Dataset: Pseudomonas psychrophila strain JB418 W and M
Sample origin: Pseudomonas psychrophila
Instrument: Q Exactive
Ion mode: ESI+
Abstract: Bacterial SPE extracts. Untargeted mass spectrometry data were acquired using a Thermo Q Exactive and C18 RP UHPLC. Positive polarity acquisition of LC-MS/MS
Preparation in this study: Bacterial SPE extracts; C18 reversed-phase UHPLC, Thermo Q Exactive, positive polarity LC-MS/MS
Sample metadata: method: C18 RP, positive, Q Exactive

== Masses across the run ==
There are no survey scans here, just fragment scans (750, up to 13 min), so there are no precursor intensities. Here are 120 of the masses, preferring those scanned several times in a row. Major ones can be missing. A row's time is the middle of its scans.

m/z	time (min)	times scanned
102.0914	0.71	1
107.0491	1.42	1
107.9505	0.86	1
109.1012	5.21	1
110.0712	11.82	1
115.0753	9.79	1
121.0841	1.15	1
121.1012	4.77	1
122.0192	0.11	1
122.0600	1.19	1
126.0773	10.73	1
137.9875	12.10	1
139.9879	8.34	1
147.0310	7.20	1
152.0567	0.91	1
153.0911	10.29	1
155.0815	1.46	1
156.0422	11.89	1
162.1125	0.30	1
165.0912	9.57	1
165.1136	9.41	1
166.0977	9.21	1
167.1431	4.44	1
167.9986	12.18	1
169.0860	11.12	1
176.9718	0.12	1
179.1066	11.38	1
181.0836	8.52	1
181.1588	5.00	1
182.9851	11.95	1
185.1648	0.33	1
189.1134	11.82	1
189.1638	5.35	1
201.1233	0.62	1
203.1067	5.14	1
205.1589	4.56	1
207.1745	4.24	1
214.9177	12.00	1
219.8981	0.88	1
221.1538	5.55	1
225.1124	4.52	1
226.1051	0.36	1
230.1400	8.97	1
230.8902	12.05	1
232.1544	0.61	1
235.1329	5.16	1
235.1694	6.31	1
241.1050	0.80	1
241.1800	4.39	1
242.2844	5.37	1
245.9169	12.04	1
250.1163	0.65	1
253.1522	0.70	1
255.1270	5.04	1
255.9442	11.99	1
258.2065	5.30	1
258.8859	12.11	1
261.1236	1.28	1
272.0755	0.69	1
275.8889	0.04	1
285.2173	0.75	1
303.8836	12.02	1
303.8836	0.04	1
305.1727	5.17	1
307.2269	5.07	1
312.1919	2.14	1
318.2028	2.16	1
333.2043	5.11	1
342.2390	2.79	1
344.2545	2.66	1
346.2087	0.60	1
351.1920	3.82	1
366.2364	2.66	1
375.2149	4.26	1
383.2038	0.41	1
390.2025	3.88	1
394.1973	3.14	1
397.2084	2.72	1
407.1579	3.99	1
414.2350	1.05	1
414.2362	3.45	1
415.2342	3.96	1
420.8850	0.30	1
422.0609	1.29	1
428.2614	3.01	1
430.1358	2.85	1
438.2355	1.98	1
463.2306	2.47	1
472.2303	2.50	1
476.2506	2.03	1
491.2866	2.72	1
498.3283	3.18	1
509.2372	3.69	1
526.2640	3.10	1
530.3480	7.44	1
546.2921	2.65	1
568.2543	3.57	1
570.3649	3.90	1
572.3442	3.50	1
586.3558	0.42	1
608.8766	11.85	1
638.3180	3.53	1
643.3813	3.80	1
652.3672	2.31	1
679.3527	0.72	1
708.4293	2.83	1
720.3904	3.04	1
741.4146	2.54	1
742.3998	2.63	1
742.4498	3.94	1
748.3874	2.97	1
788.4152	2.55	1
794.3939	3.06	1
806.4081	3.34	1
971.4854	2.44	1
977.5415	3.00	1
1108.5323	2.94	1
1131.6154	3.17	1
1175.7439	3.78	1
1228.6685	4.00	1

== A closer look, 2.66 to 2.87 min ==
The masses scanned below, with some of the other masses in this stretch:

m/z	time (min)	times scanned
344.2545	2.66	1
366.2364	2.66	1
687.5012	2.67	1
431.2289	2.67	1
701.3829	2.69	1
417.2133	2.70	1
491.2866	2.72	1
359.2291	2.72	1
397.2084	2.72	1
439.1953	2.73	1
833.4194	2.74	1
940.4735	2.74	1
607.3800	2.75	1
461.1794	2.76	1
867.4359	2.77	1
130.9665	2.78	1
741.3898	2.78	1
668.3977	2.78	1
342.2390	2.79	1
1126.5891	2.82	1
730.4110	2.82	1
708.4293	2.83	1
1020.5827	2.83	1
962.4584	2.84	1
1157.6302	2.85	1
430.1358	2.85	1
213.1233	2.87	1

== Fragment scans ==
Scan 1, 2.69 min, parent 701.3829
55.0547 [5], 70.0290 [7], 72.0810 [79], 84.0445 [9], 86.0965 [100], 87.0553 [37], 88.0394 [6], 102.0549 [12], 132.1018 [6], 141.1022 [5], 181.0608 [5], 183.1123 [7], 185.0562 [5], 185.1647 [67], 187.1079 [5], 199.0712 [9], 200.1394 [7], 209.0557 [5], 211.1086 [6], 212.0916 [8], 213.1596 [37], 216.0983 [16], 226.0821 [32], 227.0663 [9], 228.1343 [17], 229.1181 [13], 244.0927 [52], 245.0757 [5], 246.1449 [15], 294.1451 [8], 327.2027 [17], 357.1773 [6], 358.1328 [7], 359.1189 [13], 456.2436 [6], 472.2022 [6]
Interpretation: C30H53N8O11+; most likely C30H52N8O11 as [M+H]+. No structure assigned. (p = 0.99). Class: Carboxylic acids and derivatives.
Peaks:
55.0547: C4H7+
70.0290: C3H4NO+
72.0810: C4H10N+
84.0445: C4H6NO+
86.0965: C5H12N+
87.0553: C3H7N2O+
88.0394: C3H6NO2+
102.0549: C4H8NO2+
132.1018: C6H14NO2+
141.1022: C7H13N2O+
181.0608: C8H9N2O3+
183.1123: C9H15N2O2+
185.1647: C10H21N2O+
187.1079: C8H15N2O3+
199.0712: C8H11N2O4+
200.1394: C9H18N3O2+
209.0557: C9H9N2O4+
211.1086: C10H15N2O3+
212.0916: C10H14NO4+
213.1596: C11H21N2O2+
216.0983: C8H14N3O4+
226.0821: C9H12N3O4+
227.0663: C9H11N2O5+
228.1343: C10H18N3O3+
229.1181: C10H17N2O4+
244.0927: C9H14N3O5+
246.1449: C10H20N3O4+
294.1451: C14H20N3O4+
327.2027: C15H27N4O4+
456.2436: C19H38NO11+

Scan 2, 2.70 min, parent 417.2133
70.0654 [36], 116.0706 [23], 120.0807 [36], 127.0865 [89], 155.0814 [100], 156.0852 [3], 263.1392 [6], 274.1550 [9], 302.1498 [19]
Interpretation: C21H29N4O5+; most likely C21H28N4O5 as [M+H]+. No structure assigned. (p = 1.00). Class: Polypeptides.
Structure candidates for C21H28N4O5 [M+H]+, most likely first:
NCC(=O)N1CCCC1C(=O)NC(Cc1ccccc1)C(=O)N1CCCC1C(=O)O (in silico) (21%)
other (79%)
Peaks:
70.0654: C4H8N+
116.0706: C5H10NO2+
120.0807: C8H10N+
127.0865: C6H11N2O+
155.0814: C7H11N2O2+
263.1392: C14H19N2O3+
274.1550: C15H20N3O2+
302.1498: C16H20N3O3+

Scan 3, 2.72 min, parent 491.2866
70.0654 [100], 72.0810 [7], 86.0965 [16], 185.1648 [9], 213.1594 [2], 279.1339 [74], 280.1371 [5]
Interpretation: C25H39N4O6+; most likely C25H38N4O6 as [M+H]+. No structure assigned. (p = 0.99).
Structure candidates for C25H38N4O6 [M+H]+, most likely first:
CCC(C)C(N)C(=O)NC(C(=O)N1CCCC1C(=O)NC(Cc1ccc(O)cc1)C(=O)O)C(C)C (in silico) (8%)
CCC(C)C(NC(=O)C(N)C(C)C)C(=O)N1CCCC1C(=O)NC(Cc1ccc(O)cc1)C(=O)O (in silico) (3%)
other (89%)
Peaks:
70.0654: C4H8N+
72.0810: C4H10N+
86.0965: C5H12N+
185.1648: C10H21N2O+
279.1339: C14H19N2O4+

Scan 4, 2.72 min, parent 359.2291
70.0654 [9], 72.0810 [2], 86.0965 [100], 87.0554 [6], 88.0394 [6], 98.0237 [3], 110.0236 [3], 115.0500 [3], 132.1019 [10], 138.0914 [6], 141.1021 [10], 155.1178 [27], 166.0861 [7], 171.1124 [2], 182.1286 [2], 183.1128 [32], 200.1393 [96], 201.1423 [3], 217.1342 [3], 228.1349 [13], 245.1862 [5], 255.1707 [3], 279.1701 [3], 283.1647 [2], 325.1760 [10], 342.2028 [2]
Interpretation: Tentatively Asn-Leu-Ile, CCC(C)C(NC(=O)C(CC(C)C)NC(=O)C(N)CC(N)=O)C(=O)O or a related isomer (C16H30N4O5, [M+H]+). (p = 0.52). Class: Polypeptides.
Peaks:
70.0654: C4H8N+
86.0965: C5H12N+
87.0554: C3H7N2O+
88.0394: C3H6NO2+
132.1019: C6H14NO2+
138.0914: C8H12NO+
141.1021: C7H13N2O+
155.1178: C8H15N2O+
166.0861: C9H12NO2+
183.1128: C9H15N2O2+
200.1393: C9H18N3O2+
228.1349: C10H18N3O3+
245.1862: C12H25N2O3+

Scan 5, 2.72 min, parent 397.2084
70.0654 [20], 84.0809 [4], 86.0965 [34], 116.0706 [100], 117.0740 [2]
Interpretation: C18H29N4O6+; most likely C18H28N4O6 as [M+H]+. No structure assigned. (p = 0.87). Class: Polypeptides.
Structure candidates for C18H28N4O6 [M+H]+, most likely first:
CC(C)CC(NC(=O)CNC(=O)C1CCC(=O)N1)C(=O)N1CCCC1C(=O)O (in silico) (14%)
CCC(C)C(NC(=O)CNC(=O)C1CCC(=O)N1)C(=O)N1CCCC1C(=O)O (in silico) (6%)
other (80%)
Peaks:
70.0654: C4H8N+
86.0965: C5H12N+
116.0706: C5H10NO2+

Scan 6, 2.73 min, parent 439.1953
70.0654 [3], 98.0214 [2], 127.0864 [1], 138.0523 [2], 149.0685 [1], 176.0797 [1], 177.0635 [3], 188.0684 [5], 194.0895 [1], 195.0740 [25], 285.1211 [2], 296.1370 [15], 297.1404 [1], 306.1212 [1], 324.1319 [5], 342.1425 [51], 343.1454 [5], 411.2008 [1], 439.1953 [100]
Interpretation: Elutes with scan 2, and together they fit one molecule, C21H28N4O5, as [M+H]+ there and [M+Na]+ here. That would make the ion C21H28N4NaO5+.
Structure candidates for C21H28N4O5 [M+Na]+, most likely first:
NCC(=O)N1CCCC1C(=O)NC(Cc1ccccc1)C(=O)N1CCCC1C(=O)O (in silico) (16%)
other (84%)
Peaks:
70.0654: C4H8N+
177.0635: C7H10N2NaO2+
188.0684: C9H11NNaO2+
195.0740: C7H12N2NaO3+
296.1370: C15H19N3NaO2+
324.1319: C16H19N3NaO3+
342.1425: C16H21N3NaO4+ (C5H7NO lost)
439.1953: precursor

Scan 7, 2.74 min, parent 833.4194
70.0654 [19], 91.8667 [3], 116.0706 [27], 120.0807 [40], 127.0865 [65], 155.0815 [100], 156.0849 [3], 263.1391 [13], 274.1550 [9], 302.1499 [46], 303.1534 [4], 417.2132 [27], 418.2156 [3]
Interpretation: Comes out with scan 2, and the two masses fit one molecule, C21H28N4O5, as [M+H]+ there and [2M+H]+ here. That would make the ion C42H57N8O10+.
Structure candidates for C21H28N4O5 [2M+H]+, most likely first:
NCC(=O)N1CCCC1C(=O)NC(Cc1ccccc1)C(=O)N1CCCC1C(=O)O (in silico) (22%)
other (78%)
Peaks:
70.0654: C4H8N+
116.0706: C5H10NO2+
120.0807: C8H10N+
127.0865: C6H11N2O+
155.0815: C7H11N2O2+
263.1391: C14H19N2O3+
274.1550: C15H20N3O2+
302.1499: C16H20N3O3+

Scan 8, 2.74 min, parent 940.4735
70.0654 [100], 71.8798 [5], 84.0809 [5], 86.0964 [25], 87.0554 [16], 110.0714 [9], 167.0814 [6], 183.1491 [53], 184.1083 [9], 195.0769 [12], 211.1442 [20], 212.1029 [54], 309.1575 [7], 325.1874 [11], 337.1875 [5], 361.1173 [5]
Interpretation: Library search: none. No confident formula. Low-mass fragments fit 167.0814 C8H11N2O2+, 110.0714 C5H8N3+, 87.0554 C3H7N2O+, 86.0964 C5H12N+, 70.0654 C4H8N+.

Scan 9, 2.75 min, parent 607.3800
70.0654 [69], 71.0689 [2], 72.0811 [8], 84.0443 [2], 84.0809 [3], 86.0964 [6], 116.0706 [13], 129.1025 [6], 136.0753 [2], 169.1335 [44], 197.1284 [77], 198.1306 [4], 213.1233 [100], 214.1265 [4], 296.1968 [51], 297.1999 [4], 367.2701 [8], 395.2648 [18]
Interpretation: Tentatively CC(C)C(NC(=O)C1CCCN1)C(=O)NC(C(=O)NC(C(=O)N1CCCC1C(=O)N1CCCC1C(=O)O)C(C)C)C(C)C or a related isomer (C30H50N6O7, [M+H]+). (p = 0.62). Class: Polypeptides.
Peaks:
70.0654: C4H8N+
72.0811: C4H10N+
86.0964: C5H12N+
116.0706: C5H10NO2+
129.1025: C6H13N2O+
169.1335: C9H17N2O+
197.1284: C10H17N2O2+
213.1233: C10H17N2O3+
296.1968: C15H26N3O3+
395.2648: C20H35N4O4+

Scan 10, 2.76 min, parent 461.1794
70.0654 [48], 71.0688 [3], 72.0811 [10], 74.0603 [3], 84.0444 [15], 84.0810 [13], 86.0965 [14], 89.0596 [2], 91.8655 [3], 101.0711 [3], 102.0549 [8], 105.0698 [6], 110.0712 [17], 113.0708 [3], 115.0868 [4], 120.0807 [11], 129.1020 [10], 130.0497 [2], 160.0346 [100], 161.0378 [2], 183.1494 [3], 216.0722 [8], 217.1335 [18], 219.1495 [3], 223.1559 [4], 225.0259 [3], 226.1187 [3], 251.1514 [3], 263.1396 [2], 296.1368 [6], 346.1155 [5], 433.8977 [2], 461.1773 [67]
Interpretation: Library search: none. No confident formula. Low-mass fragments fit 129.1020 C6H13N2O+, 120.0807 C8H10N+, 110.0712 C5H8N3+, 105.0698 C8H9+, 102.0549 C4H8NO2+, 86.0965 C5H12N+, 84.0810 C5H10N+, 84.0444 C4H6NO+, 72.0811 C4H10N+, 70.0654 C4H8N+.

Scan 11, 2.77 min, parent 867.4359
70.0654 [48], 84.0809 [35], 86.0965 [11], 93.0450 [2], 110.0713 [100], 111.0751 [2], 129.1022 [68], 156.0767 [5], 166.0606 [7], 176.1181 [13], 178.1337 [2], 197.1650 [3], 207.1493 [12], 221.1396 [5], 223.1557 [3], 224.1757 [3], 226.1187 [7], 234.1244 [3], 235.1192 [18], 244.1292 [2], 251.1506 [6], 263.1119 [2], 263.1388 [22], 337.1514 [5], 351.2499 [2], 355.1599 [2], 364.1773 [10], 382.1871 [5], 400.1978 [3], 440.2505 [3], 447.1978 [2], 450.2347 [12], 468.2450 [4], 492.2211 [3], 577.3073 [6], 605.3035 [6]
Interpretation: C41H59N10O11+; most likely C41H58N10O11 as [M+H]+. No structure assigned. (p = 0.94).
Peaks:
70.0654: C4H8N+
84.0809: C5H10N+
86.0965: C5H12N+
110.0713: C5H8N3+
129.1022: C6H13N2O+
156.0767: C6H10N3O2+
166.0606: C7H8N3O2+
176.1181: C10H14N3+
207.1493: C12H19N2O+
226.1187: C10H16N3O3+
235.1192: C11H15N4O2+
251.1506: C12H19N4O2+
263.1388: C14H19N2O3+
364.1773: C20H22N5O2+
605.3035: C27H41N8O8+

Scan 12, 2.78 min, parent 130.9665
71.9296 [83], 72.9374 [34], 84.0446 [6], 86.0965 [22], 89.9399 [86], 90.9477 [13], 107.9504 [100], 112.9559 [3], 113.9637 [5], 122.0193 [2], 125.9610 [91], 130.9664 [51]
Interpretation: Reads as inorganic or metal-containing ion. (p = 0.80)

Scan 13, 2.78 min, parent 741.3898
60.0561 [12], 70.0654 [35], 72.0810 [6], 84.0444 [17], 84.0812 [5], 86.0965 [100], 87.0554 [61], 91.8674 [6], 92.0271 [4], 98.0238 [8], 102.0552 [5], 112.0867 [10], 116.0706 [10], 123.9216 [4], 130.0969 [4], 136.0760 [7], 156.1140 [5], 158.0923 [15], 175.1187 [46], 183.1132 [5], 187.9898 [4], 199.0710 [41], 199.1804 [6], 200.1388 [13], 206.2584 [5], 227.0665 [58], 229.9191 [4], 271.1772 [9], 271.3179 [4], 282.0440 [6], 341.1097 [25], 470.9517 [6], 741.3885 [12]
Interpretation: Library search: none. No confident formula. Low-mass fragments fit 158.0923 C6H12N3O2+, 136.0760 C8H10NO+, 116.0706 C5H10NO2+, 112.0867 C5H10N3+, 98.0238 C4H4NO2+, 87.0554 C3H7N2O+, 86.0965 C5H12N+, 84.0444 C4H6NO+, 72.0810 C4H10N+, 70.0654 C4H8N+.

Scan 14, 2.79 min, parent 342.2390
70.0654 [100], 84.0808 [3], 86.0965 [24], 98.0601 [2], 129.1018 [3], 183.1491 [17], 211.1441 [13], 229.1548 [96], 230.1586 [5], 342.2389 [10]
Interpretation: [M+H]+ of diprotin A (C17H31N3O4); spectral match. CCC(C)C(N)C(=O)N1CCCC1C(=O)NC(C(=O)O)C(C)CC Regioisomers cannot be ruled out by MS2. Class: Carboxylic acids and derivatives.
Peaks:
70.0654: C4H8N+
84.0808: C5H10N+
86.0965: C5H12N+
98.0601: C5H8NO+
129.1018: C6H13N2O+
183.1491: C10H19N2O+
211.1441: C11H19N2O2+
229.1548: C11H21N2O3+
342.2389: precursor

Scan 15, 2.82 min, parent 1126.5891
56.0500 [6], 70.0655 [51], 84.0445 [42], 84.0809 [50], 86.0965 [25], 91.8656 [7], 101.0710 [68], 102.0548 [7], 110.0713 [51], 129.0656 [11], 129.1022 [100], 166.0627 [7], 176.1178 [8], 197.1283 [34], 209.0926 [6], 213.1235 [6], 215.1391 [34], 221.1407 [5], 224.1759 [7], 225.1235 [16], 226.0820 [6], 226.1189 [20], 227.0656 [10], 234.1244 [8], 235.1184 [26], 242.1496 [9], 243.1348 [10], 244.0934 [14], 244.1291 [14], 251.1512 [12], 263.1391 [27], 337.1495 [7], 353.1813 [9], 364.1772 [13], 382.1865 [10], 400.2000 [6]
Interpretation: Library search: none. No confident formula. Low-mass fragments fit 129.1022 C6H13N2O+, 129.0656 C5H9N2O2+, 110.0713 C5H8N3+, 102.0548 C4H8NO2+, 101.0710 C4H9N2O+, 86.0965 C5H12N+, 84.0809 C5H10N+, 84.0445 C4H6NO+, 70.0655 C4H8N+.

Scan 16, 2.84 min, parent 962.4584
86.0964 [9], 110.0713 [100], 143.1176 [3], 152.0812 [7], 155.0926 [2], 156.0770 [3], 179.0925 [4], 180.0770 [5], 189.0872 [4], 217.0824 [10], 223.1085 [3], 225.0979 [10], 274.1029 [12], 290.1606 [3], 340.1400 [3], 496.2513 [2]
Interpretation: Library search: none. No confident formula. Low-mass fragments fit 110.0713 C5H8N3+, 86.0964 C5H12N+.

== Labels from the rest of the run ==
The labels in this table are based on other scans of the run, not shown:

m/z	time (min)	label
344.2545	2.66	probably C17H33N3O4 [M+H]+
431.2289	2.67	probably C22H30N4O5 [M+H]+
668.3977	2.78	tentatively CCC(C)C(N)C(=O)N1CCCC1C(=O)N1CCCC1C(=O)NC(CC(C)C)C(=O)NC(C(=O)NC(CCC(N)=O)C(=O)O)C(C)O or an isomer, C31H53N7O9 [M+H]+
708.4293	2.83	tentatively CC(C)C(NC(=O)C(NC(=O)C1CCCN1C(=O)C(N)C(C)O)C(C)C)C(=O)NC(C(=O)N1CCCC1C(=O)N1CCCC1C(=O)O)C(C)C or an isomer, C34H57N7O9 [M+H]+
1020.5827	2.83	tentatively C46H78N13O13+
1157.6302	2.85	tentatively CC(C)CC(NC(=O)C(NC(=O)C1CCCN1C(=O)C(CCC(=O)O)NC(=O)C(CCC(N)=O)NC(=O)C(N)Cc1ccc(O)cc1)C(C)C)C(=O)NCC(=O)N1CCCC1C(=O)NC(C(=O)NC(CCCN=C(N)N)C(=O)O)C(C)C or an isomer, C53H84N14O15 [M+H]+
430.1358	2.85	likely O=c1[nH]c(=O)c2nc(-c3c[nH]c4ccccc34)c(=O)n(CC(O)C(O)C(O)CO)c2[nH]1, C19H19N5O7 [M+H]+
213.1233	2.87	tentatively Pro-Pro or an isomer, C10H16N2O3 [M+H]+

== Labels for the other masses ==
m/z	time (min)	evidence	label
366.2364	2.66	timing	probably [M+Na]+ of the molecule that gives 344.2545 (C17H33N3O4)
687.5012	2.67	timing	probably [2M+H]+ of the molecule that gives 344.2545 (C17H33N3O4)
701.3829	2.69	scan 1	probably C30H52N8O11 [M+H]+
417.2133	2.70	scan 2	probably C21H28N4O5 [M+H]+
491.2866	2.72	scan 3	probably C25H38N4O6 [M+H]+
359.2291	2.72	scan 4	tentatively Asn-Leu-Ile or an isomer, C16H30N4O5 [M+H]+
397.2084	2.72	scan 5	probably C18H28N4O6 [M+H]+
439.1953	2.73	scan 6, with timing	probably [M+Na]+ of the molecule that gives 417.2133 (C21H28N4O5)
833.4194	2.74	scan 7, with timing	probably [2M+H]+ of the molecule that gives 417.2133 (C21H28N4O5)
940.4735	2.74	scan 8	unknown
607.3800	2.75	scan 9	tentatively CC(C)C(NC(=O)C1CCCN1)C(=O)NC(C(=O)NC(C(=O)N1CCCC1C(=O)N1CCCC1C(=O)O)C(C)C)C(C)C or an isomer, C30H50N6O7 [M+H]+
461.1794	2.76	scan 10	unknown
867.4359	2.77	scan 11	probably C41H58N10O11 [M+H]+
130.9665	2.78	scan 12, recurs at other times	probably an inorganic or metal-containing ion (perhaps background, or a peak's tail)
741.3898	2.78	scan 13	unknown
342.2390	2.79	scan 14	putatively diprotin A or an isomer, C17H31N3O4 [M+H]+
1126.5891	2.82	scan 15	unknown
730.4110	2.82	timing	probably [M+Na]+ of the molecule that gives 708.4293 (C34H57N7O9)
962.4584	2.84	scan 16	unknown

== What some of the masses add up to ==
- At 2.66 min, 3 masses probably come from one molecule, C17H33N3O4: 344.2545 [M+H]+, 366.2364 [M+Na]+ and 687.5012 [2M+H]+.
- At 2.70 min, 3 masses probably come from one molecule, C21H28N4O5: 417.2133 [M+H]+, 439.1953 [M+Na]+ and 833.4194 [2M+H]+.
- At 2.83 min, 2 masses probably come from one molecule, tentatively CC(C)C(NC(=O)C(NC(=O)C1CCCN1C(=O)C(N)C(C)O)C(C)C)C(=O)NC(C(=O)N1CCCC1C(=O)N1CCCC1C(=O)O)C(C)C or an isomer (C34H57N7O9): 708.4293 [M+H]+ and 730.4110 [M+Na]+.